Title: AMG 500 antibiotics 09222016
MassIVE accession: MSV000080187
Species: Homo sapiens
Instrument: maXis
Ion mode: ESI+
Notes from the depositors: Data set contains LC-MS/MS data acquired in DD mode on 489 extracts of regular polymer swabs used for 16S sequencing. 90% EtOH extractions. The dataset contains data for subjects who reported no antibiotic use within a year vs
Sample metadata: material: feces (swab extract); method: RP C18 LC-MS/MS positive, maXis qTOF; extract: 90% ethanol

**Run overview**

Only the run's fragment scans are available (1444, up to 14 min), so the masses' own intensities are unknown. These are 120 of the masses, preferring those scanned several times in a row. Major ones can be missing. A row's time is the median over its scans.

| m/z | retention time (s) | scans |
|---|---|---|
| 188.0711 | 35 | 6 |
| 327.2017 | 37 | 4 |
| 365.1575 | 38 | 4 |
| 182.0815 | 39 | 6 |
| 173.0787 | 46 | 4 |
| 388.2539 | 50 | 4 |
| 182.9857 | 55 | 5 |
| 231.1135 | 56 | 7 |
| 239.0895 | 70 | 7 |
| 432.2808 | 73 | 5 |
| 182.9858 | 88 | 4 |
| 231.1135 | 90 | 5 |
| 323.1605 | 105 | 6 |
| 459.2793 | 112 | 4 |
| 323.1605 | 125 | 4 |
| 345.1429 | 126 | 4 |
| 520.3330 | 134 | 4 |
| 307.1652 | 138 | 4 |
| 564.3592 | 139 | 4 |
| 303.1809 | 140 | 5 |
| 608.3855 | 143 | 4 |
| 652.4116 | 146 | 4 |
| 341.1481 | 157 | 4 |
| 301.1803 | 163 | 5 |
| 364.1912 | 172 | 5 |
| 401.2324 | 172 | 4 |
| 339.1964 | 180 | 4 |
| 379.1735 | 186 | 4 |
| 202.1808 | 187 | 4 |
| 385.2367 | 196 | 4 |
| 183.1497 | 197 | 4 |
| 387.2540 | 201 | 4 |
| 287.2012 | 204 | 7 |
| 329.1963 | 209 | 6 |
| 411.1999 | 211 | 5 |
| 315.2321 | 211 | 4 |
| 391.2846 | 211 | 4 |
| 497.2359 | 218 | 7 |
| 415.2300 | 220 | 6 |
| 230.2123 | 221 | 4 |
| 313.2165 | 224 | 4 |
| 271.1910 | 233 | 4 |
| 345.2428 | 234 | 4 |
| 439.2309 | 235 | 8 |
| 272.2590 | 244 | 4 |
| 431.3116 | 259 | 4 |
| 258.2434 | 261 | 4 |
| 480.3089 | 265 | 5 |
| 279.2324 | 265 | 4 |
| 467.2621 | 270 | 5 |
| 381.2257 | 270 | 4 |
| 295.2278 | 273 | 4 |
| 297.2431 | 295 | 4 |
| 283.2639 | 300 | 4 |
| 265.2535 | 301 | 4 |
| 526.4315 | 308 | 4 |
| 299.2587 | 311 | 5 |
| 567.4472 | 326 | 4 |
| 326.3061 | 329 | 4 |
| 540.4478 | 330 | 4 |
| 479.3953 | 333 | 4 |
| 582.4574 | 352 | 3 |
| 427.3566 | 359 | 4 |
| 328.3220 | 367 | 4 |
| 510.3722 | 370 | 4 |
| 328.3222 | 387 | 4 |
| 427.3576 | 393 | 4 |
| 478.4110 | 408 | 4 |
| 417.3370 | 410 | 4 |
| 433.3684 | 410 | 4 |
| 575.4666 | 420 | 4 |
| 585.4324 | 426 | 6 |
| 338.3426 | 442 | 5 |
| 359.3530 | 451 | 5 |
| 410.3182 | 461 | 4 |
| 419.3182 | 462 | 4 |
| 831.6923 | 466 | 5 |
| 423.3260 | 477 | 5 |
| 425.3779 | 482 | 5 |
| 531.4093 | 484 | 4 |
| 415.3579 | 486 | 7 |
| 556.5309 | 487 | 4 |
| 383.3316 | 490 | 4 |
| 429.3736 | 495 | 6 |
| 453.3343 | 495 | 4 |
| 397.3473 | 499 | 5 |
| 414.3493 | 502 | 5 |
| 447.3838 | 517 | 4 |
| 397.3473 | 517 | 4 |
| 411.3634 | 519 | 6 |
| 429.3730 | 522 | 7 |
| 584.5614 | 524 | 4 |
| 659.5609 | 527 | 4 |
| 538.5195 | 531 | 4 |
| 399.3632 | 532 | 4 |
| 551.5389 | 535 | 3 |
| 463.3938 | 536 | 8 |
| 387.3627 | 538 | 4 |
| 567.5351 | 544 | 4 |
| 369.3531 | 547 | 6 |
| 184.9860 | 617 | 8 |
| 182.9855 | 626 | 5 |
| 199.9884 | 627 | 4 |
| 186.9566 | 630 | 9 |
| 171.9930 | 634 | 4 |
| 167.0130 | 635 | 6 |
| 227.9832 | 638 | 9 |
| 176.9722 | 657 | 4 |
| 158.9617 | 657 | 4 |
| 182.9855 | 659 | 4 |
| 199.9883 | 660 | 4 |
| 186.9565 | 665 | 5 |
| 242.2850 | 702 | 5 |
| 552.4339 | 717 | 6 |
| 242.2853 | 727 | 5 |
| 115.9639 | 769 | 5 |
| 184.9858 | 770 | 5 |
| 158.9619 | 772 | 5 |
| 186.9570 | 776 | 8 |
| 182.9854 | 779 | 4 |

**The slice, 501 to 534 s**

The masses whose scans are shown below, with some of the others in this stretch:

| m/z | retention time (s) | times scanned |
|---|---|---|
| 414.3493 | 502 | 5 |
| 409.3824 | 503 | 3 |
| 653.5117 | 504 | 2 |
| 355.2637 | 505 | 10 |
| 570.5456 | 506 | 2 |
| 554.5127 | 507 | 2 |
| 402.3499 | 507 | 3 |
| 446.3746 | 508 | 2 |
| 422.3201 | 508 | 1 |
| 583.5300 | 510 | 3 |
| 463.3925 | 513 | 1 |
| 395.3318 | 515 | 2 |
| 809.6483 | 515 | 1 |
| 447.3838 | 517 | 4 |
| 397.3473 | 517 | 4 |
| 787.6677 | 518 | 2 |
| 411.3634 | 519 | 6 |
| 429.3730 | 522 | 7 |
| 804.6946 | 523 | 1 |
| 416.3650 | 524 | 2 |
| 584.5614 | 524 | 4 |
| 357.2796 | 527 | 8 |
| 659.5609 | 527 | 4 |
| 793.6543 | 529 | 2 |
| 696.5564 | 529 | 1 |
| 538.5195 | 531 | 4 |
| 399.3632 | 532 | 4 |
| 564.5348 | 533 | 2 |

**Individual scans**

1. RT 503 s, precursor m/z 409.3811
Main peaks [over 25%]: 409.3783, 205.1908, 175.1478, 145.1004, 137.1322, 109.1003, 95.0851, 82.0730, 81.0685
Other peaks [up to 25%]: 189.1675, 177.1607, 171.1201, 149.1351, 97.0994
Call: Fragments with one fitting formula: 145.1004 C11H13+, 137.1322 C10H17+, 109.1003 C8H13+, 95.0851 C7H11+.

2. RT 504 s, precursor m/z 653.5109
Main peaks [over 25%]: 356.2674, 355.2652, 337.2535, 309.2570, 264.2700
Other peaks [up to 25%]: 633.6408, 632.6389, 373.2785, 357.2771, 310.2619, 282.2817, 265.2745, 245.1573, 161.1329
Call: Tentative composition C42H69O5+. A better scan would help confirm this. Much of the strong signal is not assigned to this ion.

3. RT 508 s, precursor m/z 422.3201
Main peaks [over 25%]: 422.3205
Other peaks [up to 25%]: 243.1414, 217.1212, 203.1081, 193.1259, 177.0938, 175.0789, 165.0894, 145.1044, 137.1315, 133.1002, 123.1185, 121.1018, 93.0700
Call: Fragments with one fitting formula: 137.1315 C10H17+, 133.1002 C10H13+, 121.1018 C9H13+, 93.0700 C7H9+.

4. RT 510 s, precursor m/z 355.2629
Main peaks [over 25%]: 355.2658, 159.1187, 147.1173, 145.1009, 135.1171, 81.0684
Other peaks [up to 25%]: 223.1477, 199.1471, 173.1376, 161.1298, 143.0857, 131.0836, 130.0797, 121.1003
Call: Fragments with one fitting formula: 147.1173 C11H15+, 145.1009 C11H13+, 143.0857 C11H11+, 135.1171 C10H15+, 121.1003 C9H13+.

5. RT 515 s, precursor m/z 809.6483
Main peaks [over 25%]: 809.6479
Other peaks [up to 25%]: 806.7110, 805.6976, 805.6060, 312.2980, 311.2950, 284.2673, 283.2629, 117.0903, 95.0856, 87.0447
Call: [M+Na]+ of C46H90O9; a weak lead is CCCCCCCCCCCCCCCCCC(=O)OCCOCCOCCOCCOCCOCCOC(=O)CCCCCCCCCCCCCCC or something close to it. This ion alone may not settle the call. Confidence 0.69.
Assigned peaks:
- 809.6479 precursor
- 311.2950 C20H39O2+
- 283.2629 C18H35O2+
- 117.0903 C6H13O2+
- 95.0856 C7H11+
- 87.0447 C4H7O2+

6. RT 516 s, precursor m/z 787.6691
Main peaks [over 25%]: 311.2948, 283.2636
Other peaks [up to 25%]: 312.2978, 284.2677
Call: Comes out with scan 5, and the two masses fit one molecule, C46H90O9, as [M+Na]+ there and [M+H]+ here. [M+H]+ of C46H90O9; a weak lead is CCCCCCCCCCCCCCCCCC(=O)OCCOCCOCCOCCOCCOCCOC(=O)CCCCCCCCCCCCCCC or something close to it. Confidence 0.65.
Assigned peaks:
- 311.2948 C20H39O2+
- 283.2636 C18H35O2+

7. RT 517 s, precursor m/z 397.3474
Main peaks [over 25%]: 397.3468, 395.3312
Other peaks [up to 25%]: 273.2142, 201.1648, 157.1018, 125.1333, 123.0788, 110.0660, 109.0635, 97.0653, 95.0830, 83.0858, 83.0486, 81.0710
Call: Ion C28H45O+, likely [M+H]+ of C28H44O; structure open.

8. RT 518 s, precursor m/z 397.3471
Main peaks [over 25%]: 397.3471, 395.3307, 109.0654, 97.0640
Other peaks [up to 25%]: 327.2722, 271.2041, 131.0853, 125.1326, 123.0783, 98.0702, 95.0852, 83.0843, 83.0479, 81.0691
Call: Ion C28H45O+, likely [M+H]+ of C28H44O; structure open. Confidence 0.94. Class: Steroids and steroid derivatives.
Chance of each structure for C28H44O [M+H]+:
- 45% CC(C)C(C)C=CC(C)C1CCC2C3CCC4=CC(=O)CCC4(C)C3CCC12C
- 7% CCC(C=CCC1CCC2C3CCC4=CC(=O)CCC4(C)C3CCC12C)C(C)C
- 5% C=CC(C)CCCC(C)C1CCC2C3CCC4=CC(=O)CCC4(C)C3CCC12C
- 43% none of these
Assigned peaks:
- 397.3471 precursor
- 271.2041 C19H27O+
- 131.0853 C10H11+
- 125.1326 C9H17+
- 109.0654 C7H9O+
- 97.0640 C6H9O+
- 95.0852 C7H11+
- 81.0691 C6H9+

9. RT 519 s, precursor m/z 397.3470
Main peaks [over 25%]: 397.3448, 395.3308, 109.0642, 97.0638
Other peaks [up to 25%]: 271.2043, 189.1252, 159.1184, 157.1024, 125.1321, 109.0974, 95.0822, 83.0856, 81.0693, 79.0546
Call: Ion C28H45O+, likely [M+H]+ of C28H44O; structure open. Confidence 0.94. Class: Steroids and steroid derivatives.
Chance of each structure for C28H44O [M+H]+:
- 45% CC(C)C(C)C=CC(C)C1CCC2C3CCC4=CC(=O)CCC4(C)C3CCC12C
- 7% CCC(C=CCC1CCC2C3CCC4=CC(=O)CCC4(C)C3CCC12C)C(C)C
- 5% C=CC(C)CCCC(C)C1CCC2C3CCC4=CC(=O)CCC4(C)C3CCC12C
- 43% none of these
Assigned peaks:
- 397.3448 precursor
- 271.2043 C19H27O+
- 125.1321 C9H17+
- 109.0642 C7H9O+
- 97.0638 C6H9O+
- 83.0856 C6H11+
- 81.0693 C6H9+
- 79.0546 C6H7+

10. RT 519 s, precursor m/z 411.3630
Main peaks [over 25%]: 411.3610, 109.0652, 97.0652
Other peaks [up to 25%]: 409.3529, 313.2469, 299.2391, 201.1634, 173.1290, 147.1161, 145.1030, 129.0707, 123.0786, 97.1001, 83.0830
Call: Tentative composition C29H47O+.

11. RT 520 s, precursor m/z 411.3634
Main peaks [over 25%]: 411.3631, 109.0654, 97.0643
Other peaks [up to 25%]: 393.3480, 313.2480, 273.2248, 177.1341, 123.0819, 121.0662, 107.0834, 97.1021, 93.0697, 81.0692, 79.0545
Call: Tentative composition C29H47O+. A better scan would help confirm this. Confidence 0.86.
Chance of each structure for C29H46O [M+H]+:
- 11% Stigmasta-4,22-dien-3-one, CCC(C=CC(C)C1CCC2C3CCC4=CC(=O)CCC4(C)C3CCC12C)C(C)C
- 10% CCC(=CCC(C)C)C(C)C1CCC2C3CCC4=CC(=O)CCC4(C)C3CCC12C
- 5% C=C(CCC(C)C1CCC2C3CCC4=CC(=O)CCC4(C)C3CCC12C)C(C)(C)C
- 4% CC=C(CCC(C)C1CCC2C3CCC4=CC(=O)CCC4(C)C3CCC12C)C(C)C
- 70% none of these
Assigned peaks:
- 411.3631 precursor
- 109.0654 C7H9O+
- 97.1021 C7H13+
- 97.0643 C6H9O+
- 93.0697 C7H9+
- 81.0692 C6H9+
- 79.0545 C6H7+

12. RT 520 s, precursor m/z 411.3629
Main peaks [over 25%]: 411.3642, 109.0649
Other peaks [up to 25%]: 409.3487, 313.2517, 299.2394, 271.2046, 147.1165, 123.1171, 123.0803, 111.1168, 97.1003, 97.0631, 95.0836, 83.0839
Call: Tentative composition C29H47O+. A better scan would help confirm this. Confidence 0.83.
Chance of each structure for C29H46O [M+H]+:
- 8% Stigmasta-4,22-dien-3-one, CCC(C=CC(C)C1CCC2C3CCC4=CC(=O)CCC4(C)C3CCC12C)C(C)C
- 7% CC(C)=C(C)CCC(C)C1CCC2C3C(C)CC4=CC(=O)CCC4(C)C3CCC12C
- 6% C=C(CCC(C)C1CCC2C3CCC4=CC(=O)CCC4(C)C3CCC12C)C(C)(C)C
- 5% CCC(=CCC(C)C)C(C)C1CCC2C3CCC4=CC(=O)CCC4(C)C3CCC12C
- 4% C=C(C)C(C)(C)CCC(C)C1CCC2C3CCC4=CC(=O)CCC4(C)C3CCC12C
- 70% none of these
Assigned peaks:
- 411.3642 precursor
- 313.2517 C22H33O+ (loss of C7H14)
- 271.2046 C19H27O+
- 147.1165 C11H15+
- 123.1171 C9H15+
- 123.0803 C8H11O+
- 111.1168 C8H15+
- 109.0649 C7H9O+
- 97.1003 C7H13+

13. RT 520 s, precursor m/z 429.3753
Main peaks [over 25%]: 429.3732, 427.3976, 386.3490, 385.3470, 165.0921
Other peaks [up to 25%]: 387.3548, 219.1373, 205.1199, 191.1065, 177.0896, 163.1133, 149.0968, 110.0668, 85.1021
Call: Ion formula C29H49O2+; adduct and structure open. A better scan would help confirm this.

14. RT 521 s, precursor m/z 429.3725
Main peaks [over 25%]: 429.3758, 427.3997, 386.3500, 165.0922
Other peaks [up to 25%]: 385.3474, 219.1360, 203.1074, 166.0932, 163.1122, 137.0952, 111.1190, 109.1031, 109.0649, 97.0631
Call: Fragments with one fitting formula: 163.1122 C11H15O+, 109.0649 C7H9O+.

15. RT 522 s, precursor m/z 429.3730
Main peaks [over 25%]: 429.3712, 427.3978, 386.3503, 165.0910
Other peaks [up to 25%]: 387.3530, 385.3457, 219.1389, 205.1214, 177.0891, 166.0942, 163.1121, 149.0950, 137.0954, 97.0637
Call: Ion formula C29H49O2+; adduct and structure open. A better scan would help confirm this. Confidence 0.96.
Assigned peaks:
- 429.3712 precursor
- 385.3457 C27H45O+ (loss of C2H4O)
- 219.1389 C14H19O2+
- 205.1214 C13H17O2+
- 165.0910 C10H13O2+
- 163.1121 C11H15O+
- 149.0950 C10H13O+
- 137.0954 C9H13O+

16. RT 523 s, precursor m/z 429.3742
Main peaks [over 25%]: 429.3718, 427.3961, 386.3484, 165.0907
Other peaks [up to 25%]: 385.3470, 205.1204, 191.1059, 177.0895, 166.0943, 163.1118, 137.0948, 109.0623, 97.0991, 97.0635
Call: Ion formula C29H49O2+; adduct and structure open. A better scan would help confirm this.

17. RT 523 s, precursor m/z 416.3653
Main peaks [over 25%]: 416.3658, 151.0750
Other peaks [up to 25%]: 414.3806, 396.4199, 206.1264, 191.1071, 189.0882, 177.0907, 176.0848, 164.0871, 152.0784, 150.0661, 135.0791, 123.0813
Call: Fragments with one fitting formula: 123.0813 C8H11O+. Candidate ion formulas, none certain: C24H51NO2P+ 0.13.

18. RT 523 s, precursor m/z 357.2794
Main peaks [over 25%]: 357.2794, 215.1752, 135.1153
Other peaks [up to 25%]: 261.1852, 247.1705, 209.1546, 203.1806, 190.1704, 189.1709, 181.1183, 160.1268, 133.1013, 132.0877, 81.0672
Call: Ion formula C24H37O2+; adduct and structure open. May be an in-source fragment.

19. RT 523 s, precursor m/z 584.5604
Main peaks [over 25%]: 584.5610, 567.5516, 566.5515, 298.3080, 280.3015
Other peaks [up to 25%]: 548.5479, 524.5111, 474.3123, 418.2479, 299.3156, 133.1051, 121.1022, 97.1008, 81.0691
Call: Ion formula C36H74NO4+; adduct and structure open. A better scan would help confirm this.

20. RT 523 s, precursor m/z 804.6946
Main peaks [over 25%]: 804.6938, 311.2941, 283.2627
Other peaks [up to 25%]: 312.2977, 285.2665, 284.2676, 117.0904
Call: Likely CCCCCCCCCCCCCCCCCC(=O)OCCOCCOCCOCCOCCOCCOC(=O)CCCCCCCCCCCCCCC or a close isomer (C46H90O9, [M+NH4]+). Confidence 0.73.
Assigned peaks:
- 804.6938 precursor
- 311.2941 C20H39O2+
- 283.2627 C18H35O2+
- 117.0904 C6H13O2+

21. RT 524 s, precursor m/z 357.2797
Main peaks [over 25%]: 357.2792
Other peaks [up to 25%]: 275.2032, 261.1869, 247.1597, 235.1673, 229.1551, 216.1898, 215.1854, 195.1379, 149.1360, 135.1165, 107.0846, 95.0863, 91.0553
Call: Ion formula C24H37O2+; adduct and structure open. May be an in-source fragment.

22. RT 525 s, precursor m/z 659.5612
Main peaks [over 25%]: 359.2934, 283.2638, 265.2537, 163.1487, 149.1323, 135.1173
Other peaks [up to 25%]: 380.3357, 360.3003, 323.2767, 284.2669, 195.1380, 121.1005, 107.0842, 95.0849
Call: Ion C42H75O5+, likely [M+H]+ of C42H74O5; structure open. Confidence 0.86. Class: Steroids and steroid derivatives.
Assigned peaks:
- 360.3003 C24H40O2+•
- 359.2934 C24H39O2+
- 283.2638 C18H35O2+
- 265.2537 C18H33O+
- 195.1380 C12H19O2+
- 163.1487 C12H19+
- 149.1323 C11H17+
- 135.1173 C10H15+
- 121.1005 C9H13+
- 95.0849 C7H11+

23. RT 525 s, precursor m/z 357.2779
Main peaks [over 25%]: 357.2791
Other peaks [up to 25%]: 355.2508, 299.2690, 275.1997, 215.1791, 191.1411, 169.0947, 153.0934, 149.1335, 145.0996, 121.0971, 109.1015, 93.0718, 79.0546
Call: Ion formula C24H37O2+; adduct and structure open. A better scan would help confirm this.

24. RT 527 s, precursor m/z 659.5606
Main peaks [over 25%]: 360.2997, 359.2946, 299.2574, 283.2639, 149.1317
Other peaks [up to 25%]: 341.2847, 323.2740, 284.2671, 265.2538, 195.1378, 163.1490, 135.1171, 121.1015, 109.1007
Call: Ion C42H75O5+, likely [M+H]+ of C42H74O5; structure open. Confidence 0.87. Class: Steroids and steroid derivatives.
Assigned peaks:
- 359.2946 C24H39O2+
- 341.2847 C24H37O+
- 323.2740 C24H35+
- 299.2574 C18H35O3+
- 283.2639 C18H35O2+
- 265.2538 C18H33O+
- 195.1378 C12H19O2+
- 149.1317 C11H17+
- 135.1171 C10H15+
- 121.1015 C9H13+
- 109.1007 C8H13+

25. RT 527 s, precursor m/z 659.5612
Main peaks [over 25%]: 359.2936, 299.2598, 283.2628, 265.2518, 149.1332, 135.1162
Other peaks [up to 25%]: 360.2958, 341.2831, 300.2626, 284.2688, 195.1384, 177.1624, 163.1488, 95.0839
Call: Ion C42H75O5+, likely [M+H]+ of C42H74O5; structure open. Confidence 0.86. Class: Steroids and steroid derivatives.
Assigned peaks:
- 359.2936 C24H39O2+
- 341.2831 C24H37O+
- 283.2628 C18H35O2+
- 265.2518 C18H33O+
- 195.1384 C12H19O2+
- 163.1488 C12H19+
- 149.1332 C11H17+
- 135.1162 C10H15+

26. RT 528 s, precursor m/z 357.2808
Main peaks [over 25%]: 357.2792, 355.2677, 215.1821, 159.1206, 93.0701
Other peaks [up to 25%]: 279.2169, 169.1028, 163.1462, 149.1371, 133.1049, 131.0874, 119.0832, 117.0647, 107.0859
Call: Tentative composition C24H37O2+. A better scan would help confirm this. Much of the strong signal is not assigned to this ion.

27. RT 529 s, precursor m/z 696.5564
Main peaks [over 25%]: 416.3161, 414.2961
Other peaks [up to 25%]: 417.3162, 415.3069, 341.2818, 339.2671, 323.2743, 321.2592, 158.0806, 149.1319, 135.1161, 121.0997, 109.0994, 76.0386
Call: Likely CCCCCC=CCC=CCCCCCCCC(=O)OC1CCC2(C)C(CCC3C2CCC2(C)C(C(C)CCC(=O)NCC(=O)O)CCC32)C1 or a close isomer (C44H73NO5, [M+H]+). Confidence 0.70. Class: Steroids and steroid derivatives.
Assigned peaks:
- 416.3161 C26H42NO3+
- 341.2818 C24H37O+
- 339.2671 C24H35O+
- 323.2743 C24H35+
- 321.2592 C24H33+
- 158.0806 C7H12NO3+
- 149.1319 C11H17+
- 135.1161 C10H15+
- 76.0386 C2H6NO2+

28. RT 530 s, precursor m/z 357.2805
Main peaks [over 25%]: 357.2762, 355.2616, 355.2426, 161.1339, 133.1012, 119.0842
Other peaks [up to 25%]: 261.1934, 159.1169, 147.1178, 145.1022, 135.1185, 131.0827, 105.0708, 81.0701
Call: Tentative composition C24H37O2+.

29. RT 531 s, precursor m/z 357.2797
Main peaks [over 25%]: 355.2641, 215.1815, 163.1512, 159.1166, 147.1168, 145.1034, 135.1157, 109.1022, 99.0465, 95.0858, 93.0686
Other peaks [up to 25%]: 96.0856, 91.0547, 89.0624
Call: Fragments with one fitting formula: 159.1166 C12H15+, 147.1168 C11H15+, 95.0858 C7H11+, 91.0547 C7H7+.

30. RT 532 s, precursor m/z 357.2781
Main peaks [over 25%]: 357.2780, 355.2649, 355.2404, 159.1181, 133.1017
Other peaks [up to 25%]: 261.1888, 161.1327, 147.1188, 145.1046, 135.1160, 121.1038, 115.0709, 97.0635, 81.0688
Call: Tentative composition C24H37O2+.

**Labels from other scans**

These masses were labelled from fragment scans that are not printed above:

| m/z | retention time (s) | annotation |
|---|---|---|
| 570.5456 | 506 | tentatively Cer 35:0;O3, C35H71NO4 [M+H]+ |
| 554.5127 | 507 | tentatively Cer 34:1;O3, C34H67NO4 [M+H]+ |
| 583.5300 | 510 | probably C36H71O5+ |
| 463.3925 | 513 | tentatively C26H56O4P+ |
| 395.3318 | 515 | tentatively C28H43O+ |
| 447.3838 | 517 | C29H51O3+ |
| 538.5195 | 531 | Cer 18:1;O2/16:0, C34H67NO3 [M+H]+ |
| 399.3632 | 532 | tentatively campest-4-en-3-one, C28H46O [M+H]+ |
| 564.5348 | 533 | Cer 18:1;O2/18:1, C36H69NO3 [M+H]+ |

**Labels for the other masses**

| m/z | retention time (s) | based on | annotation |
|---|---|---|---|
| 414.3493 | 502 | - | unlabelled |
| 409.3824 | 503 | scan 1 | unlabelled |
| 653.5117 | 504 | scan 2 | tentatively C42H69O5+ (the spectrum may be mixed) |
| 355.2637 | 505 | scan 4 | unlabelled |
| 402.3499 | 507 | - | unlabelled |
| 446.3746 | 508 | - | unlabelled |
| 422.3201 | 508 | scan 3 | unlabelled |
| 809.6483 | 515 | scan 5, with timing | probably [M+Na]+ of the molecule that gives 787.6677 (C46H90O9), usually a lab contaminant |
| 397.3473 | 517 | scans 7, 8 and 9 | probably C28H44O [M+H]+ |
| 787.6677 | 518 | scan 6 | tentatively CCCCCCCCCCCCCCCCCC(=O)OCCOCCOCCOCCOCCOCCOC(=O)CCCCCCCCCCCCCCC or an isomer, C46H90O9 [M+H]+, usually a lab contaminant |
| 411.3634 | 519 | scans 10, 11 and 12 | tentatively C29H47O+ |
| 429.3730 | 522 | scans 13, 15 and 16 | probably C29H49O2+ |
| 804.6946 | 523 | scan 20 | likely CCCCCCCCCCCCCCCCCC(=O)OCCOCCOCCOCCOCCOCCOC(=O)CCCCCCCCCCCCCCC or an isomer, C46H90O9 [M+NH4]+, usually a lab contaminant |
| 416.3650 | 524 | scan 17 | unlabelled |
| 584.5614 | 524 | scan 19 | probably C36H74NO4+ |
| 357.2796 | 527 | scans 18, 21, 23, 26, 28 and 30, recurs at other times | probably C24H37O2+ (perhaps background, or a peak's tail) |
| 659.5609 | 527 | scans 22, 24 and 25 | probably C42H74O5 [M+H]+ |
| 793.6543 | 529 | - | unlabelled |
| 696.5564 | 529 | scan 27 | likely CCCCCC=CCC=CCCCCCCCC(=O)OC1CCC2(C)C(CCC3C2CCC2(C)C(C(C)CCC(=O)NCC(=O)O)CCC32)C1 or an isomer, C44H73NO5 [M+H]+ |

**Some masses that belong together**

- At 518 s, 2 masses probably come from one molecule, tentatively CCCCCCCCCCCCCCCCCC(=O)OCCOCCOCCOCCOCCOCCOC(=O)CCCCCCCCCCCCCCC or an isomer (C46H90O9), usually a lab contaminant: 787.6677 [M+H]+ and 809.6483 [M+Na]+.